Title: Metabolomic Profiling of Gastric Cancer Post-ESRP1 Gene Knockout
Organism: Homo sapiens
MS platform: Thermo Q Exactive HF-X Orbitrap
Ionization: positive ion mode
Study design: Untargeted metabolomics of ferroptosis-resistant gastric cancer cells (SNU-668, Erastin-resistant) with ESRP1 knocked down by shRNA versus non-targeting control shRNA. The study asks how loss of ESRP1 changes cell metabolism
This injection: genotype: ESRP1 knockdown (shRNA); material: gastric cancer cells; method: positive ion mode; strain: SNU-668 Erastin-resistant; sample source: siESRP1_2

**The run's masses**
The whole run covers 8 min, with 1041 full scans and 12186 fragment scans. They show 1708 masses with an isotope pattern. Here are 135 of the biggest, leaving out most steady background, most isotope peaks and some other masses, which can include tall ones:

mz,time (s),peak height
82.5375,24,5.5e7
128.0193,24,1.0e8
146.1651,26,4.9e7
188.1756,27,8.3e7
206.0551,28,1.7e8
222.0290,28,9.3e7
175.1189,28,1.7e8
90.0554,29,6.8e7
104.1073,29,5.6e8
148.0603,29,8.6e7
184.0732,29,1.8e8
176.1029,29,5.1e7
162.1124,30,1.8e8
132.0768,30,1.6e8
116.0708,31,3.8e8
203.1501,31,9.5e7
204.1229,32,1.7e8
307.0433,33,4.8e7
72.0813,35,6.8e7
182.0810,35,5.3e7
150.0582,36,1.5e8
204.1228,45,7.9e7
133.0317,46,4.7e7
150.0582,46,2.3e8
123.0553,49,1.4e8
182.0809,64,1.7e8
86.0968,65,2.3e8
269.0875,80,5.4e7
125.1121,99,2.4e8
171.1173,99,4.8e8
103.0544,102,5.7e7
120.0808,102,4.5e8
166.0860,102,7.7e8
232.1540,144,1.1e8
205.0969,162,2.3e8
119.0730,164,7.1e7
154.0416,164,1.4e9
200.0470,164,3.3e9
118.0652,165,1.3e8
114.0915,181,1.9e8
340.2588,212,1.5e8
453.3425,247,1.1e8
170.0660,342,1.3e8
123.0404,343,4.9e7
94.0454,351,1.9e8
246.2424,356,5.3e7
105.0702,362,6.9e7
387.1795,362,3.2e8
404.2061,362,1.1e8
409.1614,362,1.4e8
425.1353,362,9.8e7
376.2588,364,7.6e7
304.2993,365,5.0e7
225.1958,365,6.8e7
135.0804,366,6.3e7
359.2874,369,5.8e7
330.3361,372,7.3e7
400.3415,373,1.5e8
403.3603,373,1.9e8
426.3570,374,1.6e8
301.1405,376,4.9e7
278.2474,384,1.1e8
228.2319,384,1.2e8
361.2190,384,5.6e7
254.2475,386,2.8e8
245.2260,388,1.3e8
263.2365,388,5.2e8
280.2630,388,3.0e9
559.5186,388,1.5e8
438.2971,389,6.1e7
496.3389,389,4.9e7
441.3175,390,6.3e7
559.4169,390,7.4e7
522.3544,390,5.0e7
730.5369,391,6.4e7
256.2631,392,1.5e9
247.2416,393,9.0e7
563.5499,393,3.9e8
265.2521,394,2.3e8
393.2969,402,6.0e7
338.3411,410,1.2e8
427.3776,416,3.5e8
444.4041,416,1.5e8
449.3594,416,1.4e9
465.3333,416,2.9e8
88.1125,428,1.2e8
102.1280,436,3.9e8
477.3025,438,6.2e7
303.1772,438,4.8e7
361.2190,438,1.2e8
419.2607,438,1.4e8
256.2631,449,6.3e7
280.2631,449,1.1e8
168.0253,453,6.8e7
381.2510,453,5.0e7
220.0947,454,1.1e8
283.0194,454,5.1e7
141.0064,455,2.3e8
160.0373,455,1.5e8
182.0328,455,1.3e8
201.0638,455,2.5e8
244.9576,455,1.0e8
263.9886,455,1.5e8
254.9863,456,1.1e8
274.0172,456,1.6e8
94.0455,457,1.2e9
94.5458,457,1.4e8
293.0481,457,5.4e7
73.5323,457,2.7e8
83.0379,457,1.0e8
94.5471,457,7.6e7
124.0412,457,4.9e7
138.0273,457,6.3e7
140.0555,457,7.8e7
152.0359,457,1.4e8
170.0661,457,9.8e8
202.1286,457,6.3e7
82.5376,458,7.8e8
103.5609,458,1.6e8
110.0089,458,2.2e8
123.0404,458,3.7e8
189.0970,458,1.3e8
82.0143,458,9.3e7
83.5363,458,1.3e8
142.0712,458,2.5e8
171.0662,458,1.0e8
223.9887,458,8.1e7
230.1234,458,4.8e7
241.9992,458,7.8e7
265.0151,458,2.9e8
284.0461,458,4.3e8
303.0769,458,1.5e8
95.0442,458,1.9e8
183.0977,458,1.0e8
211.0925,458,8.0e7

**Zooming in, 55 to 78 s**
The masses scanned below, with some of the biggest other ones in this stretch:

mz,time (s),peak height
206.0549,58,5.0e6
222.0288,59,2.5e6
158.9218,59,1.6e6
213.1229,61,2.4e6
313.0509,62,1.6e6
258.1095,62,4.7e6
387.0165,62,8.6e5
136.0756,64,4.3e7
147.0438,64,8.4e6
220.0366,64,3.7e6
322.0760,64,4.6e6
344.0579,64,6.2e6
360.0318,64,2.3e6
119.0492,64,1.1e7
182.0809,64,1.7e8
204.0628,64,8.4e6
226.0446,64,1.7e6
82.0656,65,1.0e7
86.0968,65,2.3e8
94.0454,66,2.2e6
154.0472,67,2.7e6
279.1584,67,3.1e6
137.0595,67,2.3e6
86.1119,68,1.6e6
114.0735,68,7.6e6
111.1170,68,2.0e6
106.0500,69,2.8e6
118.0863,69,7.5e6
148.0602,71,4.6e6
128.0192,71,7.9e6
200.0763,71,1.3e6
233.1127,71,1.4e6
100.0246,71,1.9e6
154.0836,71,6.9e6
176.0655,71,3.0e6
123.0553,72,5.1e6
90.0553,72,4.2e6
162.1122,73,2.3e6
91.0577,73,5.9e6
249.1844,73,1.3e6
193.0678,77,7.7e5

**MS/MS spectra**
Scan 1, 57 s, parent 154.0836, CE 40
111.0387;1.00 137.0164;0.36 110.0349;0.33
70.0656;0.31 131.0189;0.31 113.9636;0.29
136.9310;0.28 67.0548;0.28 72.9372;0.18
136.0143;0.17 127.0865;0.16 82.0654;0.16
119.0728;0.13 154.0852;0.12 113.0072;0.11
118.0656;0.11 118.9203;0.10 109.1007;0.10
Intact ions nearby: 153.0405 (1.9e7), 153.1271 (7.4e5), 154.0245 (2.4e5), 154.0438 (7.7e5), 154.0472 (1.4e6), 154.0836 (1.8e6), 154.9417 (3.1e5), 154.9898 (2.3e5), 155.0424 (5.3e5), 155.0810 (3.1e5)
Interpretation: Ion formula C6H13NNaO2+; adduct and structure open. Another ion of the same compound would help confirm this. The spectrum may be mixed.

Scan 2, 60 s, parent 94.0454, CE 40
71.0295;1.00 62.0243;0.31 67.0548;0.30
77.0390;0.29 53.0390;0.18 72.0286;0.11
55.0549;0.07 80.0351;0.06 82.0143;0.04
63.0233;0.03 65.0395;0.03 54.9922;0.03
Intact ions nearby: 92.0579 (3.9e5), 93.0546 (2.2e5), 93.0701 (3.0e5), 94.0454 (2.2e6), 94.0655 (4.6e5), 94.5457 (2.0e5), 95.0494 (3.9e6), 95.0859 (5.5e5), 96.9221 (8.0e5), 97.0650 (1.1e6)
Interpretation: No formula scored well. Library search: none.

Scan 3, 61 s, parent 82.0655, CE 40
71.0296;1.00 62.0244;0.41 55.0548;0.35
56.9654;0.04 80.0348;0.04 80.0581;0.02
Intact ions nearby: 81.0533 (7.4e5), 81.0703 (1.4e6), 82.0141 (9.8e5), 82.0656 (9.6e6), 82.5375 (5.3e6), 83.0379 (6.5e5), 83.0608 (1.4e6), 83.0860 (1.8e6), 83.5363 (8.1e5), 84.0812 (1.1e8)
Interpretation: Neutral losses: HCN to 55.0548. Small ions: 55.0548 C4H7+. No formula scored well. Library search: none.

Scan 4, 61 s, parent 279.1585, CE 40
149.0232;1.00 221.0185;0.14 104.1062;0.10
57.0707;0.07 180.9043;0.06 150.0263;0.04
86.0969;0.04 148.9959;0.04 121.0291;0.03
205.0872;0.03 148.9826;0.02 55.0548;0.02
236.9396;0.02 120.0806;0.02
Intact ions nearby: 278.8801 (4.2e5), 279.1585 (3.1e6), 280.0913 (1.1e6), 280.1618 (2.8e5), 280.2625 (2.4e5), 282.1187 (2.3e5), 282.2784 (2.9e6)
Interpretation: [M+H]+ of C16H22O4; a weak lead is Dibutyl phthalate, CCCCOC(=O)c1ccccc1C(=O)OCCCC or something close to it. Estimated probability 0.67.
Assigned peaks:
m/z 57.0707 C4H9+
m/z 149.0232 C8H5O3+

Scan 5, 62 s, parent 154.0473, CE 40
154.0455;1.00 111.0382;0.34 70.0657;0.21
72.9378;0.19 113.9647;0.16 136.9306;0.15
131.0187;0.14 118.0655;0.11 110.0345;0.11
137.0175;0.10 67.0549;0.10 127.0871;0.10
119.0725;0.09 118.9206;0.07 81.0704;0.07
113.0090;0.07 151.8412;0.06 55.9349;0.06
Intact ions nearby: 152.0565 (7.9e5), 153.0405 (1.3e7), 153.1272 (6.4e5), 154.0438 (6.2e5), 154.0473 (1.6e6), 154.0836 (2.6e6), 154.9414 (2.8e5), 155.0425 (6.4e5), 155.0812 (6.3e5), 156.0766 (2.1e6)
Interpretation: Small ions: 110.0345 C4H4N3O+, 70.0657 C4H8N+. Often a marker: 70.0657 (proline immonium); isomers are possible. No formula scored well. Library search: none. The spectrum may be mixed.

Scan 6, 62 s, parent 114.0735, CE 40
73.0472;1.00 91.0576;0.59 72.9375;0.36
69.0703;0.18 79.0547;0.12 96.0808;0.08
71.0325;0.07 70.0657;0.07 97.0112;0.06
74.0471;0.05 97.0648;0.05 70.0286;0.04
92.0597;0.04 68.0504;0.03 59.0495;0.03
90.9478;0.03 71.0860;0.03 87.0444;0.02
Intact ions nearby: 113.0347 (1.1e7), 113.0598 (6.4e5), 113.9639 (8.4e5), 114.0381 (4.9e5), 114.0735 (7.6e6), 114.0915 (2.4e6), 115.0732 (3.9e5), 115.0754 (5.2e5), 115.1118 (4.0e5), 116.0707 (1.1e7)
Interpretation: No formula scored well. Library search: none.

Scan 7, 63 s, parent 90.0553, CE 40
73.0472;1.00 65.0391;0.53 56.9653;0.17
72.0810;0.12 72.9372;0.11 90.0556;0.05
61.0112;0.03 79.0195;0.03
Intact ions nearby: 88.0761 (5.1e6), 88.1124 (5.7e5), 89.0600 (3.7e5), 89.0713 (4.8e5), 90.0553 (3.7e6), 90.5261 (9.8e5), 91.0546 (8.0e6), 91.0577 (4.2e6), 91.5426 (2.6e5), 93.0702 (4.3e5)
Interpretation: Likely siloxane background ion. Estimated probability 0.95.

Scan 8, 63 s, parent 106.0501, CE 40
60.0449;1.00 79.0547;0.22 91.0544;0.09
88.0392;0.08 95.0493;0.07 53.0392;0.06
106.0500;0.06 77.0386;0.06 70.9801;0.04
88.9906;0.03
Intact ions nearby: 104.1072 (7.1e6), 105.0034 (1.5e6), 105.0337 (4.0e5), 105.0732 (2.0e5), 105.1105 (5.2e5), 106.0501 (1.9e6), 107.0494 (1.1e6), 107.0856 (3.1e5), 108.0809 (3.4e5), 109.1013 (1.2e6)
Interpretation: [M+H]+ of C3H7NO3, probably SERINE, NC(CO)C(=O)O. Estimated probability 0.76. Likely class: Carboxylic acids and derivatives. A better scan would help confirm this.
Assigned peaks:
m/z 60.0449 C2H6NO+ (loss of CH2O2)
m/z 88.0392 C3H6NO2+ (loss of H2O)
m/z 106.0500 C3H8NO3+ precursor
Chance of each structure for C3H7NO3 [M+H]+:
SERINE, NC(CO)C(=O)O: 0.76
other: 0.24

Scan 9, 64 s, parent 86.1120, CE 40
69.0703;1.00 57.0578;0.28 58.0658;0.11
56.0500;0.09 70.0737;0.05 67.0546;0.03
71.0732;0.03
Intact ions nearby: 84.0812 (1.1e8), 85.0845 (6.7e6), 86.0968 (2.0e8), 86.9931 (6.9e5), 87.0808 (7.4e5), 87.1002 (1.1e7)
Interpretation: No formula scored well. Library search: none. The spectrum may be mixed.

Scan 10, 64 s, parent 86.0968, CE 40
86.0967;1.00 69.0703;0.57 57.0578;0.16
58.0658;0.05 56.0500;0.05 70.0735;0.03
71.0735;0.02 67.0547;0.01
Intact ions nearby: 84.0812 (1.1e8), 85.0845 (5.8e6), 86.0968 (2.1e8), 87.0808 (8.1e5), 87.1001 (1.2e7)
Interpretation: Neutral losses: NH3 to 69.0703. Small ions: 69.0703 C5H9+, 56.0500 C3H6N+. No formula scored well. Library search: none.

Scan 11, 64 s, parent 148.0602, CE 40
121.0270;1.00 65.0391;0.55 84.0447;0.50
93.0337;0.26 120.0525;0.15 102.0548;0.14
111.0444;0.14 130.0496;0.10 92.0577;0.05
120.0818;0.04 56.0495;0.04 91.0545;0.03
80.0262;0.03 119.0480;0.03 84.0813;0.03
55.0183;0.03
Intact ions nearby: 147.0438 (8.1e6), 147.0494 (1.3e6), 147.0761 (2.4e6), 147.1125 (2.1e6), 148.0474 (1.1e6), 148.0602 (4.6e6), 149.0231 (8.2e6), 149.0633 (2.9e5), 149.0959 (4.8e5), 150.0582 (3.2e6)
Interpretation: Ion formula C5H10NO4+; adduct and structure open. Some main peaks are unassigned, so the spectrum may be mixed.

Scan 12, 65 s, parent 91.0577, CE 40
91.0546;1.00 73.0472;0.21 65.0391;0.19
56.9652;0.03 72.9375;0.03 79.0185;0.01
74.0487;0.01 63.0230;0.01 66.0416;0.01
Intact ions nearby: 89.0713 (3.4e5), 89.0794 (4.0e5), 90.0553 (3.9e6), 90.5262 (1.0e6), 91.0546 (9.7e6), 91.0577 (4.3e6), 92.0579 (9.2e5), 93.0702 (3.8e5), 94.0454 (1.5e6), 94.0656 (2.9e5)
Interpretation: Likely siloxane background ion. Estimated probability 0.95. The spectrum may be mixed.

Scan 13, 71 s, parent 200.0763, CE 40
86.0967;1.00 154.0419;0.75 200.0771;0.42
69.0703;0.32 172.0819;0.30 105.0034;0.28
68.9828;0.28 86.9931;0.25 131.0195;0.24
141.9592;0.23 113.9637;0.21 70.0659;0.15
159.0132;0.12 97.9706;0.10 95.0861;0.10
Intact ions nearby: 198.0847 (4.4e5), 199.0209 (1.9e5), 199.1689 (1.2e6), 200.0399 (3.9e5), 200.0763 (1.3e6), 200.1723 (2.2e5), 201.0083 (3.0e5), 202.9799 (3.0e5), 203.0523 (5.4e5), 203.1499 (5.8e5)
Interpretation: Neutral losses: CO to 172.0819. Small ions: 95.0861 C7H11+, 69.0703 C5H9+. No formula scored well. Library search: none.

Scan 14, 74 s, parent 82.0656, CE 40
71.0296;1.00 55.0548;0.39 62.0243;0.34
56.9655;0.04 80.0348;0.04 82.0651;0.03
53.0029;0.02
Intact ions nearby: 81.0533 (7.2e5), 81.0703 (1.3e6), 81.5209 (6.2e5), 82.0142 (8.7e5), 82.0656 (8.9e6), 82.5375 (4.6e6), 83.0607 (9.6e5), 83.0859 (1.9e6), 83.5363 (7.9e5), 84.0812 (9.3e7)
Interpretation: Neutral losses: HCN to 55.0548. Small ions: 55.0548 C4H7+. No formula scored well. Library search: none.

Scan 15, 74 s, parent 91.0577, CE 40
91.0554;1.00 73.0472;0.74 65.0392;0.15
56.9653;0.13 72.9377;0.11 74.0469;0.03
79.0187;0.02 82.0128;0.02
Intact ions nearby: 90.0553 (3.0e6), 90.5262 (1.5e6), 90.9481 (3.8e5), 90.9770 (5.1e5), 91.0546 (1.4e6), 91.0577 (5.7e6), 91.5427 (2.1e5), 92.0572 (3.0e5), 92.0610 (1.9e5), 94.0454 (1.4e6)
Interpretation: Likely siloxane background ion. Estimated probability 0.95.

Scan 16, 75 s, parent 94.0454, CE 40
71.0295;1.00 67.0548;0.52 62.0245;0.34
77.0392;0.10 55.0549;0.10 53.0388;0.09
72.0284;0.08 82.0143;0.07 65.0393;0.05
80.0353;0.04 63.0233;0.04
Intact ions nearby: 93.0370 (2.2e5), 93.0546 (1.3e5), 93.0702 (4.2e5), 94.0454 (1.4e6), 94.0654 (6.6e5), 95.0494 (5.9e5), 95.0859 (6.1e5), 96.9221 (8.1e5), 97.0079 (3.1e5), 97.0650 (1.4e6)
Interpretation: No formula scored well. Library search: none.

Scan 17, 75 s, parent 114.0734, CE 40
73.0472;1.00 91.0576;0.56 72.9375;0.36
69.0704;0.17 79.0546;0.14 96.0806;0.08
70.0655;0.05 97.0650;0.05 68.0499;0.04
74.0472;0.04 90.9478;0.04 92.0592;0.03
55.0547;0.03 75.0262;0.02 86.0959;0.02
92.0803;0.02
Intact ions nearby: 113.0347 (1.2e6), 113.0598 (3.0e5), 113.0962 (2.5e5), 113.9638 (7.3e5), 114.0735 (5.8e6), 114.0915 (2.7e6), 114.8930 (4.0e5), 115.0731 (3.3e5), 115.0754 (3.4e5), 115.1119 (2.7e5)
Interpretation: No formula scored well. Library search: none.

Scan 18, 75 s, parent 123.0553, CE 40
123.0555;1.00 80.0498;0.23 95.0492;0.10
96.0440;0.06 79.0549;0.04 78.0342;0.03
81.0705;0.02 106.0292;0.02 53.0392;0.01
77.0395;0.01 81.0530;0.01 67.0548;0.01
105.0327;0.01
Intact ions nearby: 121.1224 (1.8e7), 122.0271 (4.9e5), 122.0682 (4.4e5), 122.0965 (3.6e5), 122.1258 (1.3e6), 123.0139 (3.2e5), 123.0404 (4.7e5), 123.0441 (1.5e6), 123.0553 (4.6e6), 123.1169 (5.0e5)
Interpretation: [M+H]+ of C6H6N2O; best candidate, uncertain: Nicotinamide, NC(=O)c1cccnc1. Estimated probability 0.70. Likely class: Pyridines and derivatives.
Assigned peaks:
m/z 53.0392 C4H5+ (loss of C2H2N2O)
m/z 67.0548 C5H7+ (loss of CN2O)
m/z 78.0342 C5H4N+ (loss of CH3NO)
m/z 80.0498 C5H6N+ (loss of HNCO)
m/z 96.0440 C5H6NO+ (loss of HCN)
m/z 106.0292 C6H4NO+ (loss of NH3)
m/z 123.0555 C6H7N2O+ precursor
Chance of each structure for C6H6N2O [M+H]+:
Nicotinamide, NC(=O)c1cccnc1: 0.70
other: 0.30

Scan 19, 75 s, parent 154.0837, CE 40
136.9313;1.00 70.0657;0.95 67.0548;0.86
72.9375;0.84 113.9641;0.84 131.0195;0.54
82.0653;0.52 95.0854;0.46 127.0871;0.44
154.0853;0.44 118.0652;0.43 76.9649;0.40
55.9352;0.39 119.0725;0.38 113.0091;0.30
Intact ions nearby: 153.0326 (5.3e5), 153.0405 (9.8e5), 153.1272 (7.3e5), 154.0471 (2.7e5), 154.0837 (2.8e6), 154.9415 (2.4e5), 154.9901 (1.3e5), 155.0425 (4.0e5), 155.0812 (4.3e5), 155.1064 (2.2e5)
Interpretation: Ion formula probably C8H12NO2+.

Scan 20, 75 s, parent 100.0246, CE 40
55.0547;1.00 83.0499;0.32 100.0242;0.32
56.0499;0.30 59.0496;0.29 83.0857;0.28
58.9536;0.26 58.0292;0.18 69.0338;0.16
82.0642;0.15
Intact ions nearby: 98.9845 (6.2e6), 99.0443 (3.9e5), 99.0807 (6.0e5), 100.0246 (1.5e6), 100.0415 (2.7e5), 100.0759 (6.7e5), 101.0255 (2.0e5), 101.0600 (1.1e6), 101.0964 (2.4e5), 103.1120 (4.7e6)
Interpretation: No formula scored well. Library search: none.

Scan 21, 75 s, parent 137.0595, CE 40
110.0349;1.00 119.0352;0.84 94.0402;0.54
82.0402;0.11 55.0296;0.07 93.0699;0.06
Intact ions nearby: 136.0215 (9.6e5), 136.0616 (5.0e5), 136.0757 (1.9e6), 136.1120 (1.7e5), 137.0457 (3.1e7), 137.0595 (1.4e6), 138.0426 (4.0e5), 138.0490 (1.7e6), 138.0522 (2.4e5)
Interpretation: Ion formula probably C8H9O2+. A better scan would help confirm this. The spectrum may be mixed.

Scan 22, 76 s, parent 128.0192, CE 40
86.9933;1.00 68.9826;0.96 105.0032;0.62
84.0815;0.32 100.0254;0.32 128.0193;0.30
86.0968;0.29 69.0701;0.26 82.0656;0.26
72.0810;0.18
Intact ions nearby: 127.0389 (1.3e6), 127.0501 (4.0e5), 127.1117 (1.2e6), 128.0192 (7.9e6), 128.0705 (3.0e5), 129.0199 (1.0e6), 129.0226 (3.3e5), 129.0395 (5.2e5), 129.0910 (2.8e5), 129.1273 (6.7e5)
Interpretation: Probably not a sample metabolite as such: magnesium adduct ion, MgC3H6NO3+. Estimated probability 0.82.

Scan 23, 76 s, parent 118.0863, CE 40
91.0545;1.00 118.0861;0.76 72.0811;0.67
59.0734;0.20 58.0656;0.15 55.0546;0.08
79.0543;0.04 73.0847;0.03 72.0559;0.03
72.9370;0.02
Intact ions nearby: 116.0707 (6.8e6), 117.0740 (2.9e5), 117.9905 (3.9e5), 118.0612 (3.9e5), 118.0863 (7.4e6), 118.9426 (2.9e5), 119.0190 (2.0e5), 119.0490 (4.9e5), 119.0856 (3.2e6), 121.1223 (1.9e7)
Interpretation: Ion formula C5H12NO2+; adduct and structure open. Estimated probability 1.00.
Assigned peaks:
m/z 55.0546 C4H7+ (loss of CH5NO2)
m/z 58.0656 C3H8N+ (loss of C2H4O2)
m/z 72.0811 C4H10N+ (loss of CH2O2)
m/z 118.0861 C5H12NO2+ precursor

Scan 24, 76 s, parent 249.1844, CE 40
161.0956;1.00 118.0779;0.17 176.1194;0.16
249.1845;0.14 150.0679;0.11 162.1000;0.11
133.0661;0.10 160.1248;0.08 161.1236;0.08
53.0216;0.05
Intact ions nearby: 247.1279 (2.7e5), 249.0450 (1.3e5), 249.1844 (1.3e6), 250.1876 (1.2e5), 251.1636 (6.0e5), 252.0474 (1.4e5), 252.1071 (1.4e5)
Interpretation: C16H25O2+; most likely C16H24O2 as [M+H]+. No structure assigned. Estimated probability 0.77.
Assigned peaks:
m/z 118.0779 C9H10+•
m/z 150.0679 C9H10O2+•
m/z 161.0956 C11H13O+ (loss of C5H12O)
m/z 176.1194 C12H16O+•
m/z 249.1845 C16H25O2+ precursor

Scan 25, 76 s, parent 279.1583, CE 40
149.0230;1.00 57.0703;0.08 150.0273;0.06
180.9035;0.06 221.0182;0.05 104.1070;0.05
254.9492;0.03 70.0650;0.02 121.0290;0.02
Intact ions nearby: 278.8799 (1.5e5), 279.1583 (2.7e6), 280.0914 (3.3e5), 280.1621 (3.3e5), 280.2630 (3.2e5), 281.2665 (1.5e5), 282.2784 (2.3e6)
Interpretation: [M+H]+ of C16H22O4; a weak lead is Dibutyl phthalate, CCCCOC(=O)c1ccccc1C(=O)OCCCC or something close to it. Estimated probability 0.68. Likely class: Benzene and substituted derivatives.
Assigned peaks:
m/z 57.0703 C4H9+
m/z 149.0230 C8H5O3+

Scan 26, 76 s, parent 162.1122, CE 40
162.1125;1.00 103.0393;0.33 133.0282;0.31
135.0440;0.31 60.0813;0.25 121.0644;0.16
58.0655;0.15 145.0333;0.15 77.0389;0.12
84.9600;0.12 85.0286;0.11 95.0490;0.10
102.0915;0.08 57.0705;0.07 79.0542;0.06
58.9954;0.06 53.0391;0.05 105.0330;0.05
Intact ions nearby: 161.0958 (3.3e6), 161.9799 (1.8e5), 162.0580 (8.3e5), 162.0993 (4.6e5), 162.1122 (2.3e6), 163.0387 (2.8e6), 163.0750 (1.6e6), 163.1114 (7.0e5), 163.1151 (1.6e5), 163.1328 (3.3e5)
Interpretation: Ion formula C7H16NO3+; adduct and structure open.

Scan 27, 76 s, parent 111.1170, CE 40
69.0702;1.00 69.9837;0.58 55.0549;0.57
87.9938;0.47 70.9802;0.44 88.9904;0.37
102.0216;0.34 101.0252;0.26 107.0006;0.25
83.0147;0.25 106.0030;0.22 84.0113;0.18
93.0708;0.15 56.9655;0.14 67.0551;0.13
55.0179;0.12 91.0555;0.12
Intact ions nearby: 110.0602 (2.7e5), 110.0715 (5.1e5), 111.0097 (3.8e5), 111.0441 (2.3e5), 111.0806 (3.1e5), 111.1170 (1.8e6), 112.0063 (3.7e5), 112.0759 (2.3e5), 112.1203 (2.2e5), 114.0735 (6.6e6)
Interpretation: Ion formula C8H15+; adduct and structure open. Possibly formed in the source. Some main peaks are unassigned, so the spectrum may be mixed.

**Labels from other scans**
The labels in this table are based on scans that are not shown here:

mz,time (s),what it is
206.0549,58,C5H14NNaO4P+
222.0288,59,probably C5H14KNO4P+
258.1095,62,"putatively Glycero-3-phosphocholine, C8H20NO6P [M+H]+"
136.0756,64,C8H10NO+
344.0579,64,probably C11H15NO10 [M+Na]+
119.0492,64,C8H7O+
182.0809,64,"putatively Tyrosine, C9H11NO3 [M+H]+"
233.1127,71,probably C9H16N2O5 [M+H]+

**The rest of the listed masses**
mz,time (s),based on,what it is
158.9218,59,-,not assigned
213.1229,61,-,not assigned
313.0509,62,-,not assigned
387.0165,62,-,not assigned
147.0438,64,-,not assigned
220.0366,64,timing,probably [M+K]+ of the molecule that gives 182.0809 (putatively Tyrosine)
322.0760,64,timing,probably [M+H]+ of the molecule that gives 344.0579 (C11H15NO10)
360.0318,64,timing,probably [M+K]+ of the molecule that gives 344.0579 (C11H15NO10)
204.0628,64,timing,probably [M+Na]+ of the molecule that gives 182.0809 (putatively Tyrosine)
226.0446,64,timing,probably [M+2Na-H]+ of the molecule that gives 182.0809 (putatively Tyrosine)
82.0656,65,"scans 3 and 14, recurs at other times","not assigned (perhaps background, or a peak's tail)"
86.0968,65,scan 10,not assigned
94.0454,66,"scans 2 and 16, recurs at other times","not assigned (perhaps background, or a peak's tail)"
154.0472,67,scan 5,not assigned
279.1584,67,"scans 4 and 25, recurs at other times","tentatively Dibutyl phthalate or an isomer, C16H22O4 [M+H]+, usually a lab contaminant (perhaps background, or a peak's tail)"
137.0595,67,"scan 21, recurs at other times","tentatively C8H9O2+ (the spectrum may be mixed) (perhaps background, or a peak's tail)"
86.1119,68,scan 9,not assigned
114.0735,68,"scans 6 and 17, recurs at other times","not assigned (perhaps background, or a peak's tail)"
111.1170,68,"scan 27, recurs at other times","probably C8H15+ (the spectrum may be mixed) (perhaps background, or a peak's tail)"
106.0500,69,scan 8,"likely SERINE, C3H7NO3 [M+H]+"
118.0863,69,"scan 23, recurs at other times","C5H12NO2+ (perhaps background, or a peak's tail)"
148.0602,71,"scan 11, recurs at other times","probably C5H10NO4+ (the spectrum may be mixed) (perhaps background, or a peak's tail)"
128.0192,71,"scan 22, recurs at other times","probably a magnesium adduct ion (perhaps background, or a peak's tail)"
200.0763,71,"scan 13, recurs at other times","not assigned (perhaps background, or a peak's tail)"
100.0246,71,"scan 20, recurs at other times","not assigned (perhaps background, or a peak's tail)"
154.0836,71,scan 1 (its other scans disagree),probably C6H13NNaO2+ (the spectrum may be mixed)
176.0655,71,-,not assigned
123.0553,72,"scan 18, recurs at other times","tentatively Nicotinamide, C6H6N2O [M+H]+ (perhaps background, or a peak's tail)"
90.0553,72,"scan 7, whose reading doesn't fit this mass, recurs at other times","not assigned (perhaps background, or a peak's tail)"
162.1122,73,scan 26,probably C7H16NO3+
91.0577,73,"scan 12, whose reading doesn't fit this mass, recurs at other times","not assigned (perhaps background, or a peak's tail)"
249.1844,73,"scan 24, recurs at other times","probably C16H24O2 [M+H]+ (perhaps background, or a peak's tail)"
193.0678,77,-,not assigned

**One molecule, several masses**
- At 64 s, 3 masses probably come from one molecule, C11H15NO10: 344.0579 [M+Na]+, 322.0760 [M+H]+ and 360.0318 [M+K]+.
- At 64 s, 4 masses probably come from one molecule, putatively Tyrosine (C9H11NO3): 182.0809 [M+H]+, 204.0628 [M+Na]+, 220.0366 [M+K]+ and 226.0446 [M+2Na-H]+.